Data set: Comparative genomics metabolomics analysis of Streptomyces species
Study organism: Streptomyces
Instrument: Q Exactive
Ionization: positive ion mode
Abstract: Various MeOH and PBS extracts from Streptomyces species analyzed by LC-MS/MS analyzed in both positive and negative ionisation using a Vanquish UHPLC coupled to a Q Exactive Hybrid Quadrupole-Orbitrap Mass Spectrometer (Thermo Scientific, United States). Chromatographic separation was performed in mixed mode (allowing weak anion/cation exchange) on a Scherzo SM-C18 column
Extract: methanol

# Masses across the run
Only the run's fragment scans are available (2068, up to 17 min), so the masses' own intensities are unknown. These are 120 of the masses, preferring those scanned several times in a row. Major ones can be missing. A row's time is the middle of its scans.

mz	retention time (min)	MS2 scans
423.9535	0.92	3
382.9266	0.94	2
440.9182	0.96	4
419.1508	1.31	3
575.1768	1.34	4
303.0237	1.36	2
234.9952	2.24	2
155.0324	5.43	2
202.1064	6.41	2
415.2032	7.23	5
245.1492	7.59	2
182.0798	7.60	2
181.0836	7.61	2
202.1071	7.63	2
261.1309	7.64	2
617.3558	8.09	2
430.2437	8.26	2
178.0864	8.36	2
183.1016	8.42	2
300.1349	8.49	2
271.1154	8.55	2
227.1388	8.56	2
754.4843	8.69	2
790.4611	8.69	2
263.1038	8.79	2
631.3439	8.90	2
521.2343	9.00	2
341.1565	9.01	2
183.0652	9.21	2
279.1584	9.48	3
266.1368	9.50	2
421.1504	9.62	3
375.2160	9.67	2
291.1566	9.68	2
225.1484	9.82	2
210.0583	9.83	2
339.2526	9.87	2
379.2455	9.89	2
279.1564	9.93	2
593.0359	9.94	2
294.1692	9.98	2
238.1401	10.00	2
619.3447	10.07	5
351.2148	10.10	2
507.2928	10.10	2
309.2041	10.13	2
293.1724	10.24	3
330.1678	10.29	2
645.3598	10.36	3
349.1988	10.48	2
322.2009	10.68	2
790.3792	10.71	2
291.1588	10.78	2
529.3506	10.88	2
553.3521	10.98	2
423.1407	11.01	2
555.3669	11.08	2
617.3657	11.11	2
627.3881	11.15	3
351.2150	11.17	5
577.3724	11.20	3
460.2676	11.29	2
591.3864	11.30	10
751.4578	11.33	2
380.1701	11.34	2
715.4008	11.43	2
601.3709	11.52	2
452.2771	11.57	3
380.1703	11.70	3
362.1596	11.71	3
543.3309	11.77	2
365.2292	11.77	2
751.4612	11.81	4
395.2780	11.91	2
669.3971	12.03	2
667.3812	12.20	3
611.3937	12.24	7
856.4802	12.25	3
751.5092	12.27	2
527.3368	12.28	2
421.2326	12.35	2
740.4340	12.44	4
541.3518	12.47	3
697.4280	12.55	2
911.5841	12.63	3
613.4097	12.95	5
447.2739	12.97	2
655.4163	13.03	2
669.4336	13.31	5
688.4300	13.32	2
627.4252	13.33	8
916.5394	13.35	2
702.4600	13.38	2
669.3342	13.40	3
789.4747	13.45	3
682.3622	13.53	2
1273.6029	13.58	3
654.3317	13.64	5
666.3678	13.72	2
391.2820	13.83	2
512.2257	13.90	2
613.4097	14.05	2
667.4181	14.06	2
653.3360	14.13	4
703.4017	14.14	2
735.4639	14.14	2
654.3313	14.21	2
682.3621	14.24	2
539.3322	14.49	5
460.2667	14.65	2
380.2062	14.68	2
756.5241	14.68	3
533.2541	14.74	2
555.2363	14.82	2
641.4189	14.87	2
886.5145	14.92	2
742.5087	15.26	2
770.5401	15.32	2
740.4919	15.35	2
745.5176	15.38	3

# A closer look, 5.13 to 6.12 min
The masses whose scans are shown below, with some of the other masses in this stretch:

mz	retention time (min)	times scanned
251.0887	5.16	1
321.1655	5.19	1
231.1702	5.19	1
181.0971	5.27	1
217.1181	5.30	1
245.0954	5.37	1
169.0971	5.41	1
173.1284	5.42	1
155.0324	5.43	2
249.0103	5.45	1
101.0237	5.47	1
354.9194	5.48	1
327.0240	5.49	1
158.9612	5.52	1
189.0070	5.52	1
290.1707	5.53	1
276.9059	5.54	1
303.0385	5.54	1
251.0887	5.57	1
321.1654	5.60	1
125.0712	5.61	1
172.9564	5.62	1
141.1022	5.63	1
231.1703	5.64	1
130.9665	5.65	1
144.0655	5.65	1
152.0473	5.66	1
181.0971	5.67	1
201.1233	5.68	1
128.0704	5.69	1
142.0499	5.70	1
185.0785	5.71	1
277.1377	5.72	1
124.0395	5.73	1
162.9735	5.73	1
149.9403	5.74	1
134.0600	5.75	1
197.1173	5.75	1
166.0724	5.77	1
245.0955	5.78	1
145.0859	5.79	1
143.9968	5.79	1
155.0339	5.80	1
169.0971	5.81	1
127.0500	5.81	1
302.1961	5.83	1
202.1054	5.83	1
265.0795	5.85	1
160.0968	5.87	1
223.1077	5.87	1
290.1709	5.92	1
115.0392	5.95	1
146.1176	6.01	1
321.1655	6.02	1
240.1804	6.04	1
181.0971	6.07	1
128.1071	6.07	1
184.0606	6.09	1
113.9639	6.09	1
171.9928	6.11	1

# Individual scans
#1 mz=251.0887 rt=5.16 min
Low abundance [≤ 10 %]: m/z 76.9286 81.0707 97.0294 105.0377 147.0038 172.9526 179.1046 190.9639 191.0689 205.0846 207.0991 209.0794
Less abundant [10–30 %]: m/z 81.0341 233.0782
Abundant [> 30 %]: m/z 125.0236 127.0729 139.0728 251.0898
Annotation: Best ion formula, uncertain: C9H11N6O3+. Confidence 0.51.
Fragment ions: m/z 251.0898 C9H11N6O3+ (precursor) | m/z 233.0782 C9H9N6O2+ (loss of H2O) | m/z 209.0794 C7H9N6O2+ (loss of C2H2O) | m/z 207.0991 C8H11N6O+ (loss of CO2) | m/z 205.0846 C8H9N6O+ (loss of CH2O2) | m/z 191.0689 C7H7N6O+ (loss of C2H4O2) | m/z 179.1046 C7H11N6+ (loss of C2O3) | m/z 97.0294 C5H5O2+ (loss of C4H6N6O) | m/z 81.0341 C5H5O+ (loss of C4H6N6O2)

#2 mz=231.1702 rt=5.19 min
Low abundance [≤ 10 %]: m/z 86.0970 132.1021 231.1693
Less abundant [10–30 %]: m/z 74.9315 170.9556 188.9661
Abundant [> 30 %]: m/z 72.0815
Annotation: Ion C11H23N2O3+, likely [M+H]+ of C11H22N2O3; structure open. Confidence 0.97.
Fragment ions: m/z 231.1693 C11H23N2O3+ (precursor) | m/z 132.1021 C6H14NO2+ (loss of C5H9NO) | m/z 86.0970 C5H12N+ (loss of C6H11NO3) | m/z 72.0815 C4H10N+ (loss of C7H13NO3)
Candidates for C11H22N2O3 [M+H]+, with the chance of each: Valylleucine, CC(C)CC(NC(=O)C(N)C(C)C)C(=O)O 0.08 | ValylIsoleucine, CCC(C)C(NC(=O)C(N)C(C)C)C(=O)O 0.05 | other 0.87

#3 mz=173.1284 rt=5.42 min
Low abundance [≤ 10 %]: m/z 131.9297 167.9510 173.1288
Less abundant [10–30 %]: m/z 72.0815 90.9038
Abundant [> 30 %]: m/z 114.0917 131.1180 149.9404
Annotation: [M+H]+ of C8H16N2O2, probably N-(4-acetamidobutyl)acetamide, CC(=O)NCCCCNC(C)=O. Confidence 0.75. Class: Carboxylic acids and derivatives.
Fragment ions: m/z 173.1288 C8H17N2O2+ (precursor) | m/z 131.1180 C6H15N2O+ (loss of C2H2O) | m/z 114.0917 C6H12NO+ from *CCCCNC(C)=O | m/z 72.0815 C4H10N+ (loss of C4H7NO2)
Candidates for C8H16N2O2 [M+H]+, with the chance of each: N-(4-acetamidobutyl)acetamide, CC(=O)NCCCCNC(C)=O 0.75 | other 0.25

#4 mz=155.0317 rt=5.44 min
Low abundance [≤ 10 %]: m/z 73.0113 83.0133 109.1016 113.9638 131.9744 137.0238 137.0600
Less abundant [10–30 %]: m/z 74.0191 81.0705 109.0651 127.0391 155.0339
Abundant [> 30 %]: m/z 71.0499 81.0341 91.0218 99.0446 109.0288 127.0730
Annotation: The ion is C7H7O4+. Confidence 0.92.
Fragment ions: m/z 155.0339 C7H7O4+ (precursor) | m/z 137.0238 C7H5O3+ (loss of H2O) | m/z 127.0391 C6H7O3+ (loss of CO) | m/z 109.0288 C6H5O2+ (loss of CH2O2) | m/z 99.0446 C5H7O2+ (loss of C2O2) | m/z 83.0133 C4H3O2+ (loss of C3H4O2) | m/z 81.0341 C5H5O+ (loss of C2H2O3) | m/z 71.0499 C4H7O+ (loss of C3O3)

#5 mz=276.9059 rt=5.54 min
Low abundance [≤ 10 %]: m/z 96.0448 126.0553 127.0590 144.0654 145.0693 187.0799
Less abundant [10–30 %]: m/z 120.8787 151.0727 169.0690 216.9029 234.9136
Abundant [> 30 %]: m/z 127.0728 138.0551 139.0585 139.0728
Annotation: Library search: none. No formula scored well.

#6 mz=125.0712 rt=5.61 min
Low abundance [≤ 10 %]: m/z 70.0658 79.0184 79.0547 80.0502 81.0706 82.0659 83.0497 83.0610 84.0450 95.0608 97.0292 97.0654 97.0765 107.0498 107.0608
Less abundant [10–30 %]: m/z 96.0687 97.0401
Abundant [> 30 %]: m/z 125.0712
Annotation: The ion is C6H9N2O+. Confidence 0.95.
Fragment ions: m/z 125.0712 C6H9N2O+ (precursor) | m/z 107.0608 C6H7N2+ (loss of H2O) | m/z 97.0765 C5H9N2+ (loss of CO) | m/z 97.0401 C4H5N2O+ (loss of C2H4) | m/z 95.0608 C5H7N2+ (loss of CH2O) | m/z 84.0450 C4H6NO+ (loss of C2H3N) | m/z 83.0610 C4H7N2+ (loss of C2H2O) | m/z 83.0497 C5H7O+ (loss of CH2N2) | m/z 82.0659 C5H8N+ (loss of HNCO) | m/z 80.0502 C5H6N+ (loss of CH3NO) | m/z 79.0184 C5H3O+ (loss of CH6N2) | m/z 70.0658 C4H8N+ (loss of C2HNO)
Candidates for C6H8N2O [M+H]+, with the chance of each: Cn1cnc(CC=O)c1 0.12 | other 0.88

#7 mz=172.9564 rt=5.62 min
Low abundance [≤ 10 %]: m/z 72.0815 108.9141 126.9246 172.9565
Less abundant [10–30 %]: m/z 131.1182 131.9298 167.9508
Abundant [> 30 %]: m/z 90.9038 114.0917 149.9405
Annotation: Likely iron adduct ion: FeC4H6N2Cl+. Confidence 0.80.

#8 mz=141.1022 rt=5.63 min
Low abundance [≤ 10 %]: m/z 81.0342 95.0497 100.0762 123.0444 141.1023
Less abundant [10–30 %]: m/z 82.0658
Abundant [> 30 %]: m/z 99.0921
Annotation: Ion C7H13N2O+, likely [M+H]+ of C7H12N2O; structure open. Confidence 0.87.
Fragment ions: m/z 141.1023 C7H13N2O+ (precursor) | m/z 100.0762 C5H10NO+ (loss of C2H3N) | m/z 99.0921 C5H11N2+ (loss of C2H2O) | m/z 95.0497 C6H7O+ (loss of CH6N2) | m/z 82.0658 C5H8N+ (loss of C2H5NO) | m/z 81.0342 C5H5O+ (loss of C2H8N2)
Candidates for C7H12N2O [M+H]+, with the chance of each: N-(4-cyanobutyl)acetamide, CC(=O)NCCCCC#N 0.45 | other 0.55

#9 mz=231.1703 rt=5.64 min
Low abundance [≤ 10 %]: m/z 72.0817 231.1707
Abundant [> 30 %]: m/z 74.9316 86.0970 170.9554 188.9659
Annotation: Ion C11H23N2O3+, likely [M+H]+ of C11H22N2O3; structure open. Some main peaks are unassigned, so the spectrum may be mixed.

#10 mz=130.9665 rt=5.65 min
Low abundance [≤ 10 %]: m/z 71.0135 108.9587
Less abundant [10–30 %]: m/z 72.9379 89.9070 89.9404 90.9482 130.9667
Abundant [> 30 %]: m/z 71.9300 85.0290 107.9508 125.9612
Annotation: Reads as inorganic or metal-containing ion. Confidence 0.80.

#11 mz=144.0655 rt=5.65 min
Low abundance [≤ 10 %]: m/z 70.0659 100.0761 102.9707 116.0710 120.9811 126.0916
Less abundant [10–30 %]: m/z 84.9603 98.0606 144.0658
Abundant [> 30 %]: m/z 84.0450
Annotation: The ion is C6H10NO3+. This scan alone may not settle the call. Confidence 0.97.
Fragment ions: m/z 144.0658 C6H10NO3+ (precursor) | m/z 116.0710 C5H10NO2+ (loss of CO) | m/z 100.0761 C5H10NO+ (loss of CO2) | m/z 98.0606 C5H8NO+ (loss of CH2O2) | m/z 84.0450 C4H6NO+ (loss of C2H4O2) | m/z 70.0659 C4H8N+ (loss of C2H2O3)

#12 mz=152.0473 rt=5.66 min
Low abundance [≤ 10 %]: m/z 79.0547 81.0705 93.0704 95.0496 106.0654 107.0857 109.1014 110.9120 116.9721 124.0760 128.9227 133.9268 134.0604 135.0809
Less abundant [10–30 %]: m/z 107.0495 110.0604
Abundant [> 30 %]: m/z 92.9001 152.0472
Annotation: Best ion formula, uncertain: C6H11KNO+. Another ion of the same compound would help confirm this.

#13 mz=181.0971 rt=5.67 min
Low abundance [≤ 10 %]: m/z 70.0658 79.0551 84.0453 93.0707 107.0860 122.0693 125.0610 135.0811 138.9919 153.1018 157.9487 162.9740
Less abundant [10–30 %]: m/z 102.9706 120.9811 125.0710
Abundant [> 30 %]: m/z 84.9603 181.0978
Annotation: The ion is C9H13N2O2+. This scan alone may not settle the call.

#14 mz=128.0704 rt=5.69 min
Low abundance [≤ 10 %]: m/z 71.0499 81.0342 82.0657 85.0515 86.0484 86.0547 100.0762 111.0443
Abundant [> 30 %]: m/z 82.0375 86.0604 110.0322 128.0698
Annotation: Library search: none. No formula scored well. Precursor loses C2H2O to 86.0604. By mass alone: 111.0443 C6H7O2+, 100.0762 C5H10NO+, 86.0604 C4H8NO+, 82.0657 C5H8N+, 81.0342 C5H5O+.

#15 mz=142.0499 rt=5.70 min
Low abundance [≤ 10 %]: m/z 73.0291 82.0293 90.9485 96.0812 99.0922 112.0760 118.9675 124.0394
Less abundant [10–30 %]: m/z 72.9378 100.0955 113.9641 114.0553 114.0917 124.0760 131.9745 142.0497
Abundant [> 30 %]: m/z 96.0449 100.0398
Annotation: The ion is C6H8NO3+. Confidence 0.99.
Fragment ions: m/z 142.0497 C6H8NO3+ (precursor) | m/z 124.0394 C6H6NO2+ (loss of H2O) | m/z 114.0553 C5H8NO2+ (loss of CO) | m/z 100.0398 C4H6NO2+ (loss of C2H2O) | m/z 96.0449 C5H6NO+ (loss of CH2O2) | m/z 82.0293 C4H4NO+ (loss of C2H4O2) | m/z 73.0291 C3H5O2+ (loss of C3H3NO)

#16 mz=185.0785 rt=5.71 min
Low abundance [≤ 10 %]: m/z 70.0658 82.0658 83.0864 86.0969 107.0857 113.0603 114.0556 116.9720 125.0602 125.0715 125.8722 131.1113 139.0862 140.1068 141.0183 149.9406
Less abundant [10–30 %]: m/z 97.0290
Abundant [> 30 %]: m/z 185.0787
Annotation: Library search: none. No formula scored well. By mass alone: 125.0715 C6H9N2O+, 114.0556 C5H8NO2+, 113.0603 C6H9O2+, 82.0658 C5H8N+.

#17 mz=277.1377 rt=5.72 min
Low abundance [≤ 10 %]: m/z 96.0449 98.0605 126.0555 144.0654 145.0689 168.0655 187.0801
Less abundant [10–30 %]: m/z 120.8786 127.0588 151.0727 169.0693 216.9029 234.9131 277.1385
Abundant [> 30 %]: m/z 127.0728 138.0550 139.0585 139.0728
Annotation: Possibly a dimer of the ion at 139.0728. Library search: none. No formula scored well. By mass alone: 96.0449 C5H6NO+.

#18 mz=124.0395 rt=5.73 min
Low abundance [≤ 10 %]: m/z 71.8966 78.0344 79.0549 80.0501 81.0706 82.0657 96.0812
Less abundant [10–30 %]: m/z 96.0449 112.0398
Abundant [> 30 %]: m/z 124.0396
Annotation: Ion C6H6NO2+, likely [M+H]+ of C6H5NO2; structure open. Confidence 0.78.
Fragment ions: m/z 124.0396 C6H6NO2+ (precursor) | m/z 96.0449 C5H6NO+ (loss of CO) | m/z 80.0501 C5H6N+ (loss of CO2) | m/z 78.0344 C5H4N+ (loss of CH2O2)

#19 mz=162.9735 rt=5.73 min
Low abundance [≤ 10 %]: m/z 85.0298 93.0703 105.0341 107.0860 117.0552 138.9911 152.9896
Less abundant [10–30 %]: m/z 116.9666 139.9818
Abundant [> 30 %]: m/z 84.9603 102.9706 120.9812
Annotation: Likely calcium adduct ion: CaC3H7O3S+. Confidence 0.65.

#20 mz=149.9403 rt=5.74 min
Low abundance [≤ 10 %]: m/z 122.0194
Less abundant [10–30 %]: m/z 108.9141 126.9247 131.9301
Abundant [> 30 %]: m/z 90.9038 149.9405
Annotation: Reads as inorganic or metal-containing ion. Confidence 0.80.

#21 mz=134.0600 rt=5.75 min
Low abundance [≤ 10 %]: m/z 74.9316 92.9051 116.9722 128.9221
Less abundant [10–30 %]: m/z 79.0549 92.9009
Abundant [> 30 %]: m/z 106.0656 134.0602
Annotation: Ion C8H8NO+, likely [M+H]+ of C8H7NO; structure open. Confidence 0.89.
Fragment ions: m/z 134.0602 C8H8NO+ (precursor) | m/z 106.0656 C7H8N+ (loss of CO) | m/z 79.0549 C6H7+ (loss of C2HNO)
Candidates for C8H7NO [M+H]+, with the chance of each: 2-Oxindole, O=C1Cc2ccccc2N1 0.43 | other 0.57

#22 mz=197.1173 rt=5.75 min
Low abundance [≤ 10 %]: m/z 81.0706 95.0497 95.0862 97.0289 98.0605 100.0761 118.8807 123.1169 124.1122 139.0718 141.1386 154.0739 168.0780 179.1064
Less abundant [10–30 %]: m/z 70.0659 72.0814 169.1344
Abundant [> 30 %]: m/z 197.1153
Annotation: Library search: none. No formula scored well. Precursor loses H2O to 179.1064, C2H2O3 to 123.1169. By mass alone: 124.1122 C8H14N+, 123.1169 C9H15+, 97.0289 C5H5O2+, 95.0862 C7H11+, 95.0497 C6H7O+, 72.0814 C4H10N+.

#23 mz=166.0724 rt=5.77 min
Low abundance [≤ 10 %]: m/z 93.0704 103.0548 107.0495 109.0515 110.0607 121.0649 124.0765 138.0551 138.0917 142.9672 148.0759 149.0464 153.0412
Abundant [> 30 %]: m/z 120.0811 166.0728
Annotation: Best ion formula, uncertain: C6H8N5O+.

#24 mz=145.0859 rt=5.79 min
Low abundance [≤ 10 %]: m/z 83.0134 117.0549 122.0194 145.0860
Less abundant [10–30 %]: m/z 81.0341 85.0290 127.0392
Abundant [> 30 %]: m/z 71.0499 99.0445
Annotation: Ion C7H13O3+, likely [M+H]+ of C7H12O3; structure open. Confidence 0.98.
Fragment ions: m/z 145.0860 C7H13O3+ (precursor) | m/z 117.0549 C5H9O3+ (loss of C2H4) | m/z 99.0445 C5H7O2+ (loss of C2H6O) | m/z 85.0290 C4H5O2+ (loss of C3H8O) | m/z 83.0134 C4H3O2+ | m/z 81.0341 C5H5O+ | m/z 71.0499 C4H7O+ (loss of C3H6O2)
Candidates for C7H12O3 [M+H]+, with the chance of each: Ethyl levulinate, CCOC(=O)CCC(C)=O 0.26 | other 0.74

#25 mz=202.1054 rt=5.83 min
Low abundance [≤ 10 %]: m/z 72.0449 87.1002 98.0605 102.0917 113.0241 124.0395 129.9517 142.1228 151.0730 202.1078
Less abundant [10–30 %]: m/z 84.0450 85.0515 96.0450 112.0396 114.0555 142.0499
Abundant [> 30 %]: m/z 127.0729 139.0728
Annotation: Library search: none. No formula scored well. Precursor loses C2H5NO2 to 127.0729. By mass alone: 142.0499 C6H8NO3+, 102.0917 C5H12NO+.

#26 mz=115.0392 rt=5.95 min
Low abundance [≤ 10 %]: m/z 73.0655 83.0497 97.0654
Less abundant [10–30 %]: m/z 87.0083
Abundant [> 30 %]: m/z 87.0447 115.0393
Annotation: The ion is C5H7O3+. Possibly formed in the source. Confidence 1.00.
Fragment ions: m/z 115.0393 C5H7O3+ (precursor) | m/z 87.0447 C4H7O2+ (loss of CO) | m/z 87.0083 C3H3O3+ (loss of C2H4)

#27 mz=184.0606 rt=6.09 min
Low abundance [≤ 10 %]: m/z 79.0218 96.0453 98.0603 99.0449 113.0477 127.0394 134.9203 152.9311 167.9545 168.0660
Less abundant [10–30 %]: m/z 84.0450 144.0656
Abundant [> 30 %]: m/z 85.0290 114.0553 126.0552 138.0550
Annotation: The ion is C8H10NO4+. Confidence 0.99.
Fragment ions: m/z 138.0550 C7H8NO2+ (loss of CH2O2) | m/z 127.0394 C6H7O3+ (loss of C2H3NO) | m/z 126.0552 C6H8NO2+ (loss of C2H2O2) | m/z 114.0553 C5H8NO2+ (loss of C3H2O2) | m/z 99.0449 C5H7O2+ (loss of C3H3NO2) | m/z 98.0603 C5H8NO+ (loss of C3H2O3) | m/z 96.0453 C5H6NO+ (loss of C3H4O3) | m/z 85.0290 C4H5O2+ (loss of C4H5NO2) | m/z 84.0450 C4H6NO+ (loss of C4H4O3)

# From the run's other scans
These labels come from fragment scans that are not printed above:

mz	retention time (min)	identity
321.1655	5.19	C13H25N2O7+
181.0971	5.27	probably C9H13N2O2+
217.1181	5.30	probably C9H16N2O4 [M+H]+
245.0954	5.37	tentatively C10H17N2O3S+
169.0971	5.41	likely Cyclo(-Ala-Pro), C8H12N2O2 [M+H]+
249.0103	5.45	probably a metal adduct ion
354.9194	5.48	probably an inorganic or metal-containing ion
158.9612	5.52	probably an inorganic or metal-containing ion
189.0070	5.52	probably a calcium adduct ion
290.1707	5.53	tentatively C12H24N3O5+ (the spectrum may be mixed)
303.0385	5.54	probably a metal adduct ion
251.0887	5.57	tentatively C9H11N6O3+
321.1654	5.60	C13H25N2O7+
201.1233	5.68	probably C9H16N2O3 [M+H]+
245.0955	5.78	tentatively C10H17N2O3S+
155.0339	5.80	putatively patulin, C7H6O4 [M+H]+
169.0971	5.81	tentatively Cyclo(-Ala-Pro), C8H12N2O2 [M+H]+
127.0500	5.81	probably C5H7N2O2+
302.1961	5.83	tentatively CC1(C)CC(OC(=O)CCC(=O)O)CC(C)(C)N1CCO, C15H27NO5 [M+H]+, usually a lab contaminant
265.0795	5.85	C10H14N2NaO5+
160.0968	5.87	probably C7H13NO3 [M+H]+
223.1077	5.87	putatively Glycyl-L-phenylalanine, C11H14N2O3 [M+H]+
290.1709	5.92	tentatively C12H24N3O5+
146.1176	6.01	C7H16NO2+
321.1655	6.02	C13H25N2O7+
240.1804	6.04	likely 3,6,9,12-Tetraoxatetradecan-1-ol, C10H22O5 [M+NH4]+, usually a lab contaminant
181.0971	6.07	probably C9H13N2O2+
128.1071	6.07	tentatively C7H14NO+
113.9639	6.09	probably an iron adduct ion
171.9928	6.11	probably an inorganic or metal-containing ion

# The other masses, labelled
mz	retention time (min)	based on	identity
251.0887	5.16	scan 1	tentatively C9H11N6O3+
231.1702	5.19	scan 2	probably C11H22N2O3 [M+H]+
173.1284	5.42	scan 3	likely N-(4-acetamidobutyl)acetamide, C8H16N2O2 [M+H]+
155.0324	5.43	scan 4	C7H7O4+
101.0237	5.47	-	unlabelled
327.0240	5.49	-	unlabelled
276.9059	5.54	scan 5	unlabelled
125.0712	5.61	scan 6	C6H9N2O+
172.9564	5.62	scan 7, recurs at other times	probably an iron adduct ion (perhaps background, or a peak's tail)
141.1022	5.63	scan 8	probably C7H12N2O [M+H]+
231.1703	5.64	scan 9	probably C11H22N2O3 [M+H]+ (the spectrum may be mixed)
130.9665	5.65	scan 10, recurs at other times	probably an inorganic or metal-containing ion (perhaps background, or a peak's tail)
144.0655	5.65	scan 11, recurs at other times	probably C6H10NO3+ (perhaps background, or a peak's tail)
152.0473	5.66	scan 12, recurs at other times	tentatively C6H11KNO+ (perhaps background, or a peak's tail)
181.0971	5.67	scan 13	probably C9H13N2O2+
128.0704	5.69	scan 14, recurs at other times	unlabelled (perhaps background, or a peak's tail)
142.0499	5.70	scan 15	C6H8NO3+
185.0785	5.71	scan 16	unlabelled
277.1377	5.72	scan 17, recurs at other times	unlabelled (perhaps background, or a peak's tail)
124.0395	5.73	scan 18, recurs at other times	probably C6H5NO2 [M+H]+ (perhaps background, or a peak's tail)
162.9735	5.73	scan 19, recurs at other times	probably a calcium adduct ion (perhaps background, or a peak's tail)
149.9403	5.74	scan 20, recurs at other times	probably an inorganic or metal-containing ion (perhaps background, or a peak's tail)
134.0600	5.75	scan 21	probably C8H7NO [M+H]+
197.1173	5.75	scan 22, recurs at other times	unlabelled (perhaps background, or a peak's tail)
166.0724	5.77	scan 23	tentatively C6H8N5O+
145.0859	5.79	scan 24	probably C7H12O3 [M+H]+
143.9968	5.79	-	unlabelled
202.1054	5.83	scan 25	unlabelled
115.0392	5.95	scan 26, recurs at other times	C5H7O3+ (perhaps background, or a peak's tail)
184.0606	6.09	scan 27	C8H10NO4+